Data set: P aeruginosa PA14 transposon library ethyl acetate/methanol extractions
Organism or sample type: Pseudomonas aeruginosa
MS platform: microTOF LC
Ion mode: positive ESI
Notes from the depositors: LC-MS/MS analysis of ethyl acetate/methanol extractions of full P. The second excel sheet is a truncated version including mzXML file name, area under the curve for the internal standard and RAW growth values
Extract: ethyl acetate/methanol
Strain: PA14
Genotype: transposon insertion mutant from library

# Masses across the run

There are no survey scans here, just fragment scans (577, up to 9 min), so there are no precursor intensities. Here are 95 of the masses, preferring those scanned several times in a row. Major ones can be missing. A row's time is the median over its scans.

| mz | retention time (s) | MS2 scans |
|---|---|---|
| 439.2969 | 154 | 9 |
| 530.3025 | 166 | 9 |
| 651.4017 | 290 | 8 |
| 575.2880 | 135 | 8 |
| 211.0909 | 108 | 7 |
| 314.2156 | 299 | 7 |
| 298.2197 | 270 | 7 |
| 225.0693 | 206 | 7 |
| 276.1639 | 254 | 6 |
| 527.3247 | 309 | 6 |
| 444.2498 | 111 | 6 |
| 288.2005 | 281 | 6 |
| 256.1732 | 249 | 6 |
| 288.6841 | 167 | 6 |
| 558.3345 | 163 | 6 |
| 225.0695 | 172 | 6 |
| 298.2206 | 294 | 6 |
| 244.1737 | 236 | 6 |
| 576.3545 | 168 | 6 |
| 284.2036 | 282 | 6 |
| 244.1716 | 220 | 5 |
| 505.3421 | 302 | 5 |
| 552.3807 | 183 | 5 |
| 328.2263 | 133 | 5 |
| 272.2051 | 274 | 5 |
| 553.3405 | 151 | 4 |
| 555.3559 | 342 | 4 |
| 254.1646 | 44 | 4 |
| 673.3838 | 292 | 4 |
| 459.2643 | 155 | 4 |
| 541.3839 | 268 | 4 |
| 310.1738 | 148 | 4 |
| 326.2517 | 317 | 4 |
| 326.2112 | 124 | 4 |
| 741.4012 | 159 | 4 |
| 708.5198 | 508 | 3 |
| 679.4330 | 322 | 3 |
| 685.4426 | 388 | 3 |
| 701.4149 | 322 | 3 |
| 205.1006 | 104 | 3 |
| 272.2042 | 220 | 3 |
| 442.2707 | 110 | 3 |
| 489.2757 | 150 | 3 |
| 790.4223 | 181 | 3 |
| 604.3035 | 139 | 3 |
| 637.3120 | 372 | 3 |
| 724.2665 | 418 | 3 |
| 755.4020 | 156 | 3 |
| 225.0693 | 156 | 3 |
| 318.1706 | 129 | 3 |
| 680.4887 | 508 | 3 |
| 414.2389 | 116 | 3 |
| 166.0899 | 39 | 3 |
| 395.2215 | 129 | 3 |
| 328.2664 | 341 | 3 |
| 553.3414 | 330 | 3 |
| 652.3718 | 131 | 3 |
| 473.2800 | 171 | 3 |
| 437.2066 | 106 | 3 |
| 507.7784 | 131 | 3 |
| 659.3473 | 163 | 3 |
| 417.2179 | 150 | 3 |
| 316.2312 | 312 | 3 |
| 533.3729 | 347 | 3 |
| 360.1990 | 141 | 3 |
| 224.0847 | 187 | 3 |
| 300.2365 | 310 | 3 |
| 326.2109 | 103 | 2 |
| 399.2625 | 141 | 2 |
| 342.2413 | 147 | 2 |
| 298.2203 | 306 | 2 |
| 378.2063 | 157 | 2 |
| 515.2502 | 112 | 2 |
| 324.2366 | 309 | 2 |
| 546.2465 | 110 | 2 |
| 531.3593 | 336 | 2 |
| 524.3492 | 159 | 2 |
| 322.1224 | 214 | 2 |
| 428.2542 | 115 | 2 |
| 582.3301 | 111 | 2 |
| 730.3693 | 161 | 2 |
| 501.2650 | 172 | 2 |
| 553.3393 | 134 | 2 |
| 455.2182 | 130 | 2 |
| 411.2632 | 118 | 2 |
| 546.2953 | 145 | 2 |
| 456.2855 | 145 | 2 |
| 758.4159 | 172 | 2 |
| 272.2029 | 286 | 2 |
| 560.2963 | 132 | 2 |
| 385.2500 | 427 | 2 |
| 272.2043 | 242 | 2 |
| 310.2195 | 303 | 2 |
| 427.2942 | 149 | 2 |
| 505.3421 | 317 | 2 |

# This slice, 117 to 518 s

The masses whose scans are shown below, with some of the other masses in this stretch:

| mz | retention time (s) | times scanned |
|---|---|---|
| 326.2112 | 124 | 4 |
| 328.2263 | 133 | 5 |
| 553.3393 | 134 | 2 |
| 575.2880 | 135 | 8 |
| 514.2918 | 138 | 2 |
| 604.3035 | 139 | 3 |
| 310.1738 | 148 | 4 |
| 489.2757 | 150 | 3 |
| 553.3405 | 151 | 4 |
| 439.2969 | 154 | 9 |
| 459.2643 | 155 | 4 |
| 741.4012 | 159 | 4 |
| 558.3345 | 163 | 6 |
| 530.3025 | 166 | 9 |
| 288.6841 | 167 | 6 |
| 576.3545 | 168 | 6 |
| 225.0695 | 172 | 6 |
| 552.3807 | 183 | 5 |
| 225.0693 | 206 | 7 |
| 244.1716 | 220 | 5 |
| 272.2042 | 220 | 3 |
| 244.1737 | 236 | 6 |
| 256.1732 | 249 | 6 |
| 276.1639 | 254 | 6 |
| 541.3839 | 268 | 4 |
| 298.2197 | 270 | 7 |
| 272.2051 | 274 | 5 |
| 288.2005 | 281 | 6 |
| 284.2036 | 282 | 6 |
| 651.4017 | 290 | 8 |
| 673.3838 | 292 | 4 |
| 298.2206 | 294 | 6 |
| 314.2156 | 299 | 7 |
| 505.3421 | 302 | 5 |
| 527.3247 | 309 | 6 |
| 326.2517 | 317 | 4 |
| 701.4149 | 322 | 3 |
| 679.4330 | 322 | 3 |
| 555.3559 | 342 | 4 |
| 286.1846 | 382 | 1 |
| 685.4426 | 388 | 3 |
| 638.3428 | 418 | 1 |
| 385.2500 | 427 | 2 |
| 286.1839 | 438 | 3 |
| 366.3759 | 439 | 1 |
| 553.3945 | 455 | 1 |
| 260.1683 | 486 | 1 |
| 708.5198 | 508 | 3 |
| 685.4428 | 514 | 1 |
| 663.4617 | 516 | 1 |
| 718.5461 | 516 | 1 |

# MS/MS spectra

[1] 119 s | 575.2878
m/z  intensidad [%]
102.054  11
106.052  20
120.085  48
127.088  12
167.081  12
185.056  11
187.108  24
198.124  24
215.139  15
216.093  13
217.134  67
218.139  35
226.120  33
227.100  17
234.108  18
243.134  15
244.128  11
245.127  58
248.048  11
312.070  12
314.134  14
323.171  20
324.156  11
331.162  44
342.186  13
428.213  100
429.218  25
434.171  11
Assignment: Tentatively NC(=O)CCC(NC(=O)C1CCCN1C(=O)C1CCCN1C(=O)C(N)Cc1ccccc1)C(=O)NC(CO)C(=O)O or a related isomer (C27H38N6O8, [M+H]+). A better scan would help confirm this.
Fragment ions: 234.108 = C8H16N3O5+ | 217.134 = C13H17N2O+ | 215.139 = C10H19N2O3+ | 198.124 = C9H16N3O2+ | 187.108 = C8H15N2O3+ | 167.081 = C8H11N2O2+ | 127.088 = C6H11N2O+ | 102.054 = C4H8NO2+

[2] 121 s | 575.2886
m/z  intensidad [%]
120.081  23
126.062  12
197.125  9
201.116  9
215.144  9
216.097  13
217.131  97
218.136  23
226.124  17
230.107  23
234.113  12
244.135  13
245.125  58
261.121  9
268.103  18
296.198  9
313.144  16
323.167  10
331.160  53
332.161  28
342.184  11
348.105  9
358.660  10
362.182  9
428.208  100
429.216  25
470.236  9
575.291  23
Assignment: Tentatively NC(=O)CCC(NC(=O)C1CCCN1C(=O)C1CCCN1C(=O)C(N)Cc1ccccc1)C(=O)NC(CO)C(=O)O or a related isomer (C27H38N6O8, [M+H]+). Class: Polypeptides. A better scan would help confirm this.
Fragment ions: 470.236 = C24H32N5O5+ | 348.105 = C17H18NO7+ | 245.125 = C9H17N4O4+ | 244.135 = C15H18NO2+ | 234.113 = C13H16NO3+ | 226.124 = C15H16NO+ | 217.131 = C8H17N4O3+ | 216.097 = C8H14N3O4+ | 215.144 = C15H19O+ | 197.125 = C5H17N4O4+ | 120.081 = C8H10N+

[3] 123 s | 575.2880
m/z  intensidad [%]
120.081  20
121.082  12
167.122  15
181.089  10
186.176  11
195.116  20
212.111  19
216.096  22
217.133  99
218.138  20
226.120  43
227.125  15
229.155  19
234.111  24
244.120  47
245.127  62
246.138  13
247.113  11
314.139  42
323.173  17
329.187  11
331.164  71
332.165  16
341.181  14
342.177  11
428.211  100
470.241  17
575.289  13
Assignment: Tentatively NC(=O)CCC(NC(=O)C1CCCN1C(=O)C1CCCN1C(=O)C(N)Cc1ccccc1)C(=O)NC(CO)C(=O)O or a related isomer (C27H38N6O8, [M+H]+). A better scan would help confirm this.
Fragment ions: 470.241 = C24H32N5O5+ | 245.127 = C14H17N2O2+ | 229.155 = C11H21N2O3+ | 226.120 = C10H16N3O3+ | 217.133 = C13H17N2O+ | 195.116 = C15H15+ | 120.081 = C8H10N+

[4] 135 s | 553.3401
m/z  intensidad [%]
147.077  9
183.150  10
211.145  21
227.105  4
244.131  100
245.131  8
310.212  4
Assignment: Tentatively CC(C)CC(N)C(=O)N1CCCC1C(=O)NC(C(=O)N1CCCC1C(=O)NC(CCC(N)=O)C(=O)O)C(C)C or a related isomer (C26H44N6O7, [M+H]+).
Fragment ions: 211.145 = C11H19N2O2+ | 183.150 = C10H19N2O+ | 147.077 = C5H11N2O3+

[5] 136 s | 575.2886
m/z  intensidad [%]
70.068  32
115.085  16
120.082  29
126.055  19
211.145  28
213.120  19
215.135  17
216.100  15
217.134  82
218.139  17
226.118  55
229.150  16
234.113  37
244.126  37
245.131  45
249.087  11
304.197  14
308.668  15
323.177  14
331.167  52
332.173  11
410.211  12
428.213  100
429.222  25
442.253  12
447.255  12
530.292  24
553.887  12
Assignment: Tentatively NC(=O)CCC(NC(=O)C1CCCN1C(=O)C1CCCN1C(=O)C(N)Cc1ccccc1)C(=O)NC(CO)C(=O)O or a related isomer (C27H38N6O8, [M+H]+). Class: Polypeptides. A better scan would help confirm this.
Fragment ions: 442.253 = C21H36N3O7+ | 304.197 = C12H26N5O4+ | 245.131 = C19H17+ | 234.113 = C13H16NO3+ | 226.118 = C10H16N3O3+ | 217.134 = C13H17N2O+ | 213.120 = C5H17N4O5+ | 211.145 = C11H19N2O2+ | 126.055 = C6H8NO2+ | 120.082 = C8H10N+

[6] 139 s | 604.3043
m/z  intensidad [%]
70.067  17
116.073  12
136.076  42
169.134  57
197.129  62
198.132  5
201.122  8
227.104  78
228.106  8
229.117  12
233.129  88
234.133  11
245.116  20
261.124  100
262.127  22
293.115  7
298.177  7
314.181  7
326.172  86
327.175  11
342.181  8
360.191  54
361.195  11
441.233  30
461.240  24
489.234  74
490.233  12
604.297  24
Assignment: [M+H]+ of C29H41N5O9; probably beta-casochemotide-1, CC(C)C(NC(=O)C1CCCN1C(=O)C(N)Cc1ccc(O)cc1)C(=O)NC(CCC(=O)O)C(=O)N1CCCC1C(=O)O or a near isomer. Class: Polypeptides.
Fragment ions: 604.297 = C29H42N5O9+ precursor | 489.234 = C24H33N4O7+ | 261.124 = C14H17N2O3+ | 233.129 = C13H17N2O2+ | 229.117 = C10H17N2O4+ | 197.129 = C10H17N2O2+ | 169.134 = C9H17N2O+ | 136.076 = C8H10NO+ | 70.067 = C4H8N+

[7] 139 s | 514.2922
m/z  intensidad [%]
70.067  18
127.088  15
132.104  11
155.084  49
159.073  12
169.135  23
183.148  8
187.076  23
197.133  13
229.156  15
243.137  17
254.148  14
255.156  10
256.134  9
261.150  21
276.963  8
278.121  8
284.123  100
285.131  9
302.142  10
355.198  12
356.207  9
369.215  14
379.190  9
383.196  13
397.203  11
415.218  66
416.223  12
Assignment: Likely formula C23H39N5O8 ([M+H]+, ion C23H40N5O8+). A better scan would help confirm this.
Fragment ions: 415.218 = C18H31N4O7+ (C5H9NO lost) | 356.207 = C18H30NO6+ | 261.150 = C16H21O3+ | 256.134 = C16H18NO2+ | 243.137 = C16H19O2+ | 229.156 = C11H21N2O3+ | 197.133 = C15H17+ | 187.076 = C12H11O2+ | 183.148 = C10H19N2O+ | 169.135 = C9H17N2O+ | 155.084 = C12H11+ | 127.088 = C6H11N2O+ | 70.067 = C4H8N+

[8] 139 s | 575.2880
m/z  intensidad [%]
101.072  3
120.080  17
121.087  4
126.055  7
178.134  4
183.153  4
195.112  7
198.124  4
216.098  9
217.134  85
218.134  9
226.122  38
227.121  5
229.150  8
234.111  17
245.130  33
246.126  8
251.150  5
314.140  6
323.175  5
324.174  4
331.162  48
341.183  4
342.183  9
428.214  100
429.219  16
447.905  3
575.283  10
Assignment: [M+H]+ of C27H38N6O8; probably NC(=O)CCC(NC(=O)C1CCCN1C(=O)C1CCCN1C(=O)C(N)Cc1ccccc1)C(=O)NC(CO)C(=O)O or a near isomer.
Fragment ions: 575.283 = C27H39N6O8+ precursor | 226.122 = C15H16NO+ | 217.134 = C13H17N2O+ | 216.098 = C8H14N3O4+ | 195.112 = C10H15N2O2+ | 126.055 = C6H8NO2+ | 120.080 = C8H10N+

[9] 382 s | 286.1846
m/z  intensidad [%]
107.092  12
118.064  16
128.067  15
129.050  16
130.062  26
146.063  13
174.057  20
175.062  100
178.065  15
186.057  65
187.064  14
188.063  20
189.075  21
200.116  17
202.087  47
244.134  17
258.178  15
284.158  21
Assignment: Reads as calcium adduct ion (CaC15H29NNa+). A better scan would help confirm this.

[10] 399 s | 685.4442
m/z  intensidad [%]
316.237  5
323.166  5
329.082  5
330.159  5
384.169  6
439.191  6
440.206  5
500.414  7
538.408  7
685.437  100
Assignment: Ion formula probably C42H63NaO4P+. Another ion of the same compound would help confirm this.

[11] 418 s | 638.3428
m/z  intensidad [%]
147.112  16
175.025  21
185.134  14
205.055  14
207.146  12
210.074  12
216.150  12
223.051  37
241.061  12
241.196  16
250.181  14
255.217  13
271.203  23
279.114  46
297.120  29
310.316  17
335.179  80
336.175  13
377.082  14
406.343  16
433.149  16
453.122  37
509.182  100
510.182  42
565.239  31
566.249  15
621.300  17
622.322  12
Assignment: Ion formula probably C33H54NO7P2+. Another ion of the same compound would help confirm this.
Fragment ions: 566.249 = C28H42NO7P2+ (C5H12 lost) | 510.182 = C24H34NO7P2+ | 509.182 = C25H35O7P2+ | 453.122 = C21H27O7P2+ | 433.149 = C19H31O7P2+ | 271.203 = C19H27O+ | 250.181 = C15H24NO2+ | 241.196 = C18H25+ | 241.061 = C11H14O4P+ | 185.134 = C14H17+

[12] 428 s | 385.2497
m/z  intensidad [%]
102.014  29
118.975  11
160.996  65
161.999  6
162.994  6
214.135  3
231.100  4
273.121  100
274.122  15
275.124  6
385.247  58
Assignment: Likely formula C19H36N4S2 ([M+H]+, ion C19H37N4S2+).
Ranked candidates for C19H36N4S2 [M+H]+: 6-(dioctylamino)-1H-1,3,5-triazine-2,4-dithione, CCCCCCCCN(CCCCCCCC)c1nc(=S)[nH]c(=S)[nH]1: 10% | 6-[bis(2-ethylhexyl)amino]-1H-1,3,5-triazine-2,4-dithione, CCCCC(CC)CN(CC(CC)CCCC)c1nc(=S)[nH]c(=S)[nH]1: 6% | something else: 84%
Fragment ions: 385.247 = C19H37N4S2+ precursor | 273.121 = C11H21N4S2+ | 118.975 = C2H3N2S2+

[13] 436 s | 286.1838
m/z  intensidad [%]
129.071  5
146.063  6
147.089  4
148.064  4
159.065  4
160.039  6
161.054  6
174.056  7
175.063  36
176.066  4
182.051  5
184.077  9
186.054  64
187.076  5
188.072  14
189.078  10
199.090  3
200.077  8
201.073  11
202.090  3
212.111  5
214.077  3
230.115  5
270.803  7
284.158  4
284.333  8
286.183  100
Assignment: Ion formula probably C18H24NO2+. A better scan would help confirm this.
Fragment ions: 286.183 = C18H24NO2+ precursor | 230.115 = C14H16NO2+ (C4H8 lost) | 188.072 = C11H10NO2+ (C7H14 lost) | 187.076 = C12H11O2+ (C6H13N lost) | 186.054 = C11H8NO2+ | 184.077 = C12H10NO+ | 174.056 = C10H8NO2+ | 160.039 = C9H6NO2+ | 129.071 = C10H9+

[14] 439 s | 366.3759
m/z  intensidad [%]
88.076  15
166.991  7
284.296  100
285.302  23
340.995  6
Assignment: [M+H]+ of C24H47NO; probably N-cyclohexyloctadecanamide, CCCCCCCCCCCCCCCCCC(=O)NC1CCCCC1 or a near isomer.
Fragment ions: 284.296 = C18H38NO+ (C6H10 lost) | 88.076 = C4H10NO+

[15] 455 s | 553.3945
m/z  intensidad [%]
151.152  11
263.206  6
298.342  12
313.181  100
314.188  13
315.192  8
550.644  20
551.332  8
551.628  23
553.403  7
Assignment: Ion formula probably C30H58NaO5S+. A better scan would help confirm this.
Ranked candidates for C30H58O5S [M+Na]+: Didodecyl 3,3'-sulphinylbispropionate, CCCCCCCCCCCCOC(=O)CC[S+]([O-])CCC(=O)OCCCCCCCCCCCC: 24% | something else: 76%
Fragment ions: 263.206 = C14H31O2S+

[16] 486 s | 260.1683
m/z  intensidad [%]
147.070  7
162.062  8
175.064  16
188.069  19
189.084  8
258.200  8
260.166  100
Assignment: Reads as calcium adduct ion (CaC15H26N+). A better scan would help confirm this.

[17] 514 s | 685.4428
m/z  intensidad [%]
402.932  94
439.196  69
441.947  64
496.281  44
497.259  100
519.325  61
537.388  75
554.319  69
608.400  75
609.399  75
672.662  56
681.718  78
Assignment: Likely Tris(2,4-di-tert-butylphenyl)phosphate, CC(C)(C)c1ccc(OP(=O)(Oc2ccc(C(C)(C)C)cc2C(C)(C)C)Oc2ccc(C(C)(C)C)cc2C(C)(C)C)c(C(C)(C)C)c1 (C42H63O4P, [M+Na]+). Another ion of the same compound would help confirm this.
Fragment ions: 609.399 = C36H59NaO4P+ (C6H4 lost) | 439.196 = C24H33NaO4P+

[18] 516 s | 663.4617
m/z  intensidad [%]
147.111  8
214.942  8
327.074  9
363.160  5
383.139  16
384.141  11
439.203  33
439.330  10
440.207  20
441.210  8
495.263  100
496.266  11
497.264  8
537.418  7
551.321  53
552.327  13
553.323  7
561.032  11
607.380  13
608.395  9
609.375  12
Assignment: Elutes with scan 17, and together they fit one molecule, C42H63O4P, as [M+Na]+ there and [M+H]+ here. [M+H]+ of C42H63O4P; probably Tris(2,4-di-tert-butylphenyl)phosphate, CC(C)(C)c1ccc(OP(=O)(Oc2ccc(C(C)(C)C)cc2C(C)(C)C)Oc2ccc(C(C)(C)C)cc2C(C)(C)C)c(C(C)(C)C)c1 or a near isomer.
Ranked candidates for C42H63O4P [M+H]+: Tris(2,4-di-tert-butylphenyl)phosphate, CC(C)(C)c1ccc(OP(=O)(Oc2ccc(C(C)(C)C)cc2C(C)(C)C)Oc2ccc(C(C)(C)C)cc2C(C)(C)C)c(C(C)(C)C)c1: 41% | something else: 59%
Fragment ions: 495.263 = C30H40O4P+ | 439.330 = C26H48O3P+ | 439.203 = C26H32O4P+ | 383.139 = C22H24O4P+

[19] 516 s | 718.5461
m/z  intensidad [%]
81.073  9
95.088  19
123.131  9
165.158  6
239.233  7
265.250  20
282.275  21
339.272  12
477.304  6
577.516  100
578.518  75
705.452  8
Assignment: Ion formula probably C39H77NO8P+.
Fragment ions: 578.518 = C36H68NO4+ | 577.516 = C37H69O4+ | 339.272 = C24H35O+ | 265.250 = C18H33O+

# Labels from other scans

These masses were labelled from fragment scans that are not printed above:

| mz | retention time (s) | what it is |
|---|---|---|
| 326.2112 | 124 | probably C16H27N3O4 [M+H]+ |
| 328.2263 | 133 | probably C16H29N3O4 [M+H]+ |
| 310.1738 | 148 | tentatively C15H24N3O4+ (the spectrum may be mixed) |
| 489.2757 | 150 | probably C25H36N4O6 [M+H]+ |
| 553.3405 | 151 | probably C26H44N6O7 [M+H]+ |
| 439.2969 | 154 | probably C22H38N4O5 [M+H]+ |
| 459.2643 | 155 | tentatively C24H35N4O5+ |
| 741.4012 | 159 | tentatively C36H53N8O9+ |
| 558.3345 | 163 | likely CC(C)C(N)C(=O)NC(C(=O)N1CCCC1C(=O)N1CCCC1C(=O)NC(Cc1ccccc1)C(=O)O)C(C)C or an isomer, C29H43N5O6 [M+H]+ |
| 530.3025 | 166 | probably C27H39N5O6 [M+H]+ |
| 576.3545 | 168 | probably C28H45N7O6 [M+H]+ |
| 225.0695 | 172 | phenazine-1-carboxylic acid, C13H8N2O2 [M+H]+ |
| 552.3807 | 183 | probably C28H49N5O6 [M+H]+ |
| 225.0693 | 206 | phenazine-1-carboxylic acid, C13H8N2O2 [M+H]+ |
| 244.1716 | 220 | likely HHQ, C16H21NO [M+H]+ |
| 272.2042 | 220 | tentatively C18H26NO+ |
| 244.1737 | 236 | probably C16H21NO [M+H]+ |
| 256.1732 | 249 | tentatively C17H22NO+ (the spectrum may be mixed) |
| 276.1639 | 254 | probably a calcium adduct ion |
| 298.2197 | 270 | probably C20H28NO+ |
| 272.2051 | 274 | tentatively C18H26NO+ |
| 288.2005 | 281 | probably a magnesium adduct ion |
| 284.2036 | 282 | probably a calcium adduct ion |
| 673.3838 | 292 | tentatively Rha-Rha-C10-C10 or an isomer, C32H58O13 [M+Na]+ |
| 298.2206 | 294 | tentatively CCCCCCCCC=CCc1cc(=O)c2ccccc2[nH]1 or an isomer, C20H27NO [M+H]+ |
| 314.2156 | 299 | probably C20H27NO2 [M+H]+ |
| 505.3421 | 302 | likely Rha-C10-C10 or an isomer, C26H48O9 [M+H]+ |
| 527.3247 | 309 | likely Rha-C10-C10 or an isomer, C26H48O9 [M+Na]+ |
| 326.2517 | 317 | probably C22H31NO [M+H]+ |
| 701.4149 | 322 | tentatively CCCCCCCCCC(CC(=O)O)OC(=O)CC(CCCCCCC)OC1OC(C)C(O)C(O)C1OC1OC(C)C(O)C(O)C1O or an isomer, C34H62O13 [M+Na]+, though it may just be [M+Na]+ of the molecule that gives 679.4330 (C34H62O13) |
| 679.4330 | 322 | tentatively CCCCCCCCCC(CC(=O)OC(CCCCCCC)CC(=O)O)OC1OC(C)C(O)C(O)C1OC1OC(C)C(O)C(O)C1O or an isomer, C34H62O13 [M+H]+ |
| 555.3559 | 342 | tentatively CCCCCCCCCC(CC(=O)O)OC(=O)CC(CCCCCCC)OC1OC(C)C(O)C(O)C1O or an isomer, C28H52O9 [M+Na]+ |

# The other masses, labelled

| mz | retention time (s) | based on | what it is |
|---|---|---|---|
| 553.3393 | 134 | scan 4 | tentatively CC(C)CC(N)C(=O)N1CCCC1C(=O)NC(C(=O)N1CCCC1C(=O)NC(CCC(N)=O)C(=O)O)C(C)C or an isomer, C26H44N6O7 [M+H]+ |
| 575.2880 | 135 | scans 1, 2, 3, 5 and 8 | likely NC(=O)CCC(NC(=O)C1CCCN1C(=O)C1CCCN1C(=O)C(N)Cc1ccccc1)C(=O)NC(CO)C(=O)O or an isomer, C27H38N6O8 [M+H]+ |
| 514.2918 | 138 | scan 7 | probably C23H39N5O8 [M+H]+ |
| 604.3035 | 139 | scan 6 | likely beta-casochemotide-1 or an isomer, C29H41N5O9 [M+H]+ |
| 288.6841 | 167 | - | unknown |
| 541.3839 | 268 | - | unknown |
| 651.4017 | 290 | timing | probably [M+H]+ of the molecule that gives 673.3838 (tentatively Rha-Rha-C10-C10 or an isomer) |
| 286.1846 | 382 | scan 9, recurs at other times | probably a calcium adduct ion (perhaps background, or a peak's tail) |
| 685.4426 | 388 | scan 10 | tentatively C42H63NaO4P+ |
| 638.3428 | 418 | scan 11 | tentatively C33H54NO7P2+ |
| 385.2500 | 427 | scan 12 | probably C19H36N4S2 [M+H]+ |
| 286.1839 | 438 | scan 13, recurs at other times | tentatively C18H24NO2+ (perhaps background, or a peak's tail) |
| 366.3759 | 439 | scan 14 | likely N-cyclohexyloctadecanamide or an isomer, C24H47NO [M+H]+, usually a lab contaminant |
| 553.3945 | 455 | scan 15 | tentatively C30H58NaO5S+ |
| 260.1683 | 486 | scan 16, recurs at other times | probably a calcium adduct ion (perhaps background, or a peak's tail) |
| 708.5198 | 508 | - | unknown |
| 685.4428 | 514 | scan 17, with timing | probably [M+Na]+ of the molecule that gives 663.4617 (likely Tris(2,4-di-tert-butylphenyl)phosphate or an isomer), usually a lab contaminant |
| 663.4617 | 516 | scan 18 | likely Tris(2,4-di-tert-butylphenyl)phosphate or an isomer, C42H63O4P [M+H]+, usually a lab contaminant |
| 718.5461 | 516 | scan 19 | tentatively C39H77NO8P+ |

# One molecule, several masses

- At 292 s, 2 masses probably come from one molecule, tentatively Rha-Rha-C10-C10 or an isomer (C32H58O13): 673.3838 [M+Na]+ and 651.4017 [M+H]+.
- At 516 s, 2 masses probably come from one molecule, likely Tris(2,4-di-tert-butylphenyl)phosphate or an isomer (C42H63O4P), usually a lab contaminant: 663.4617 [M+H]+ and 685.4428 [M+Na]+.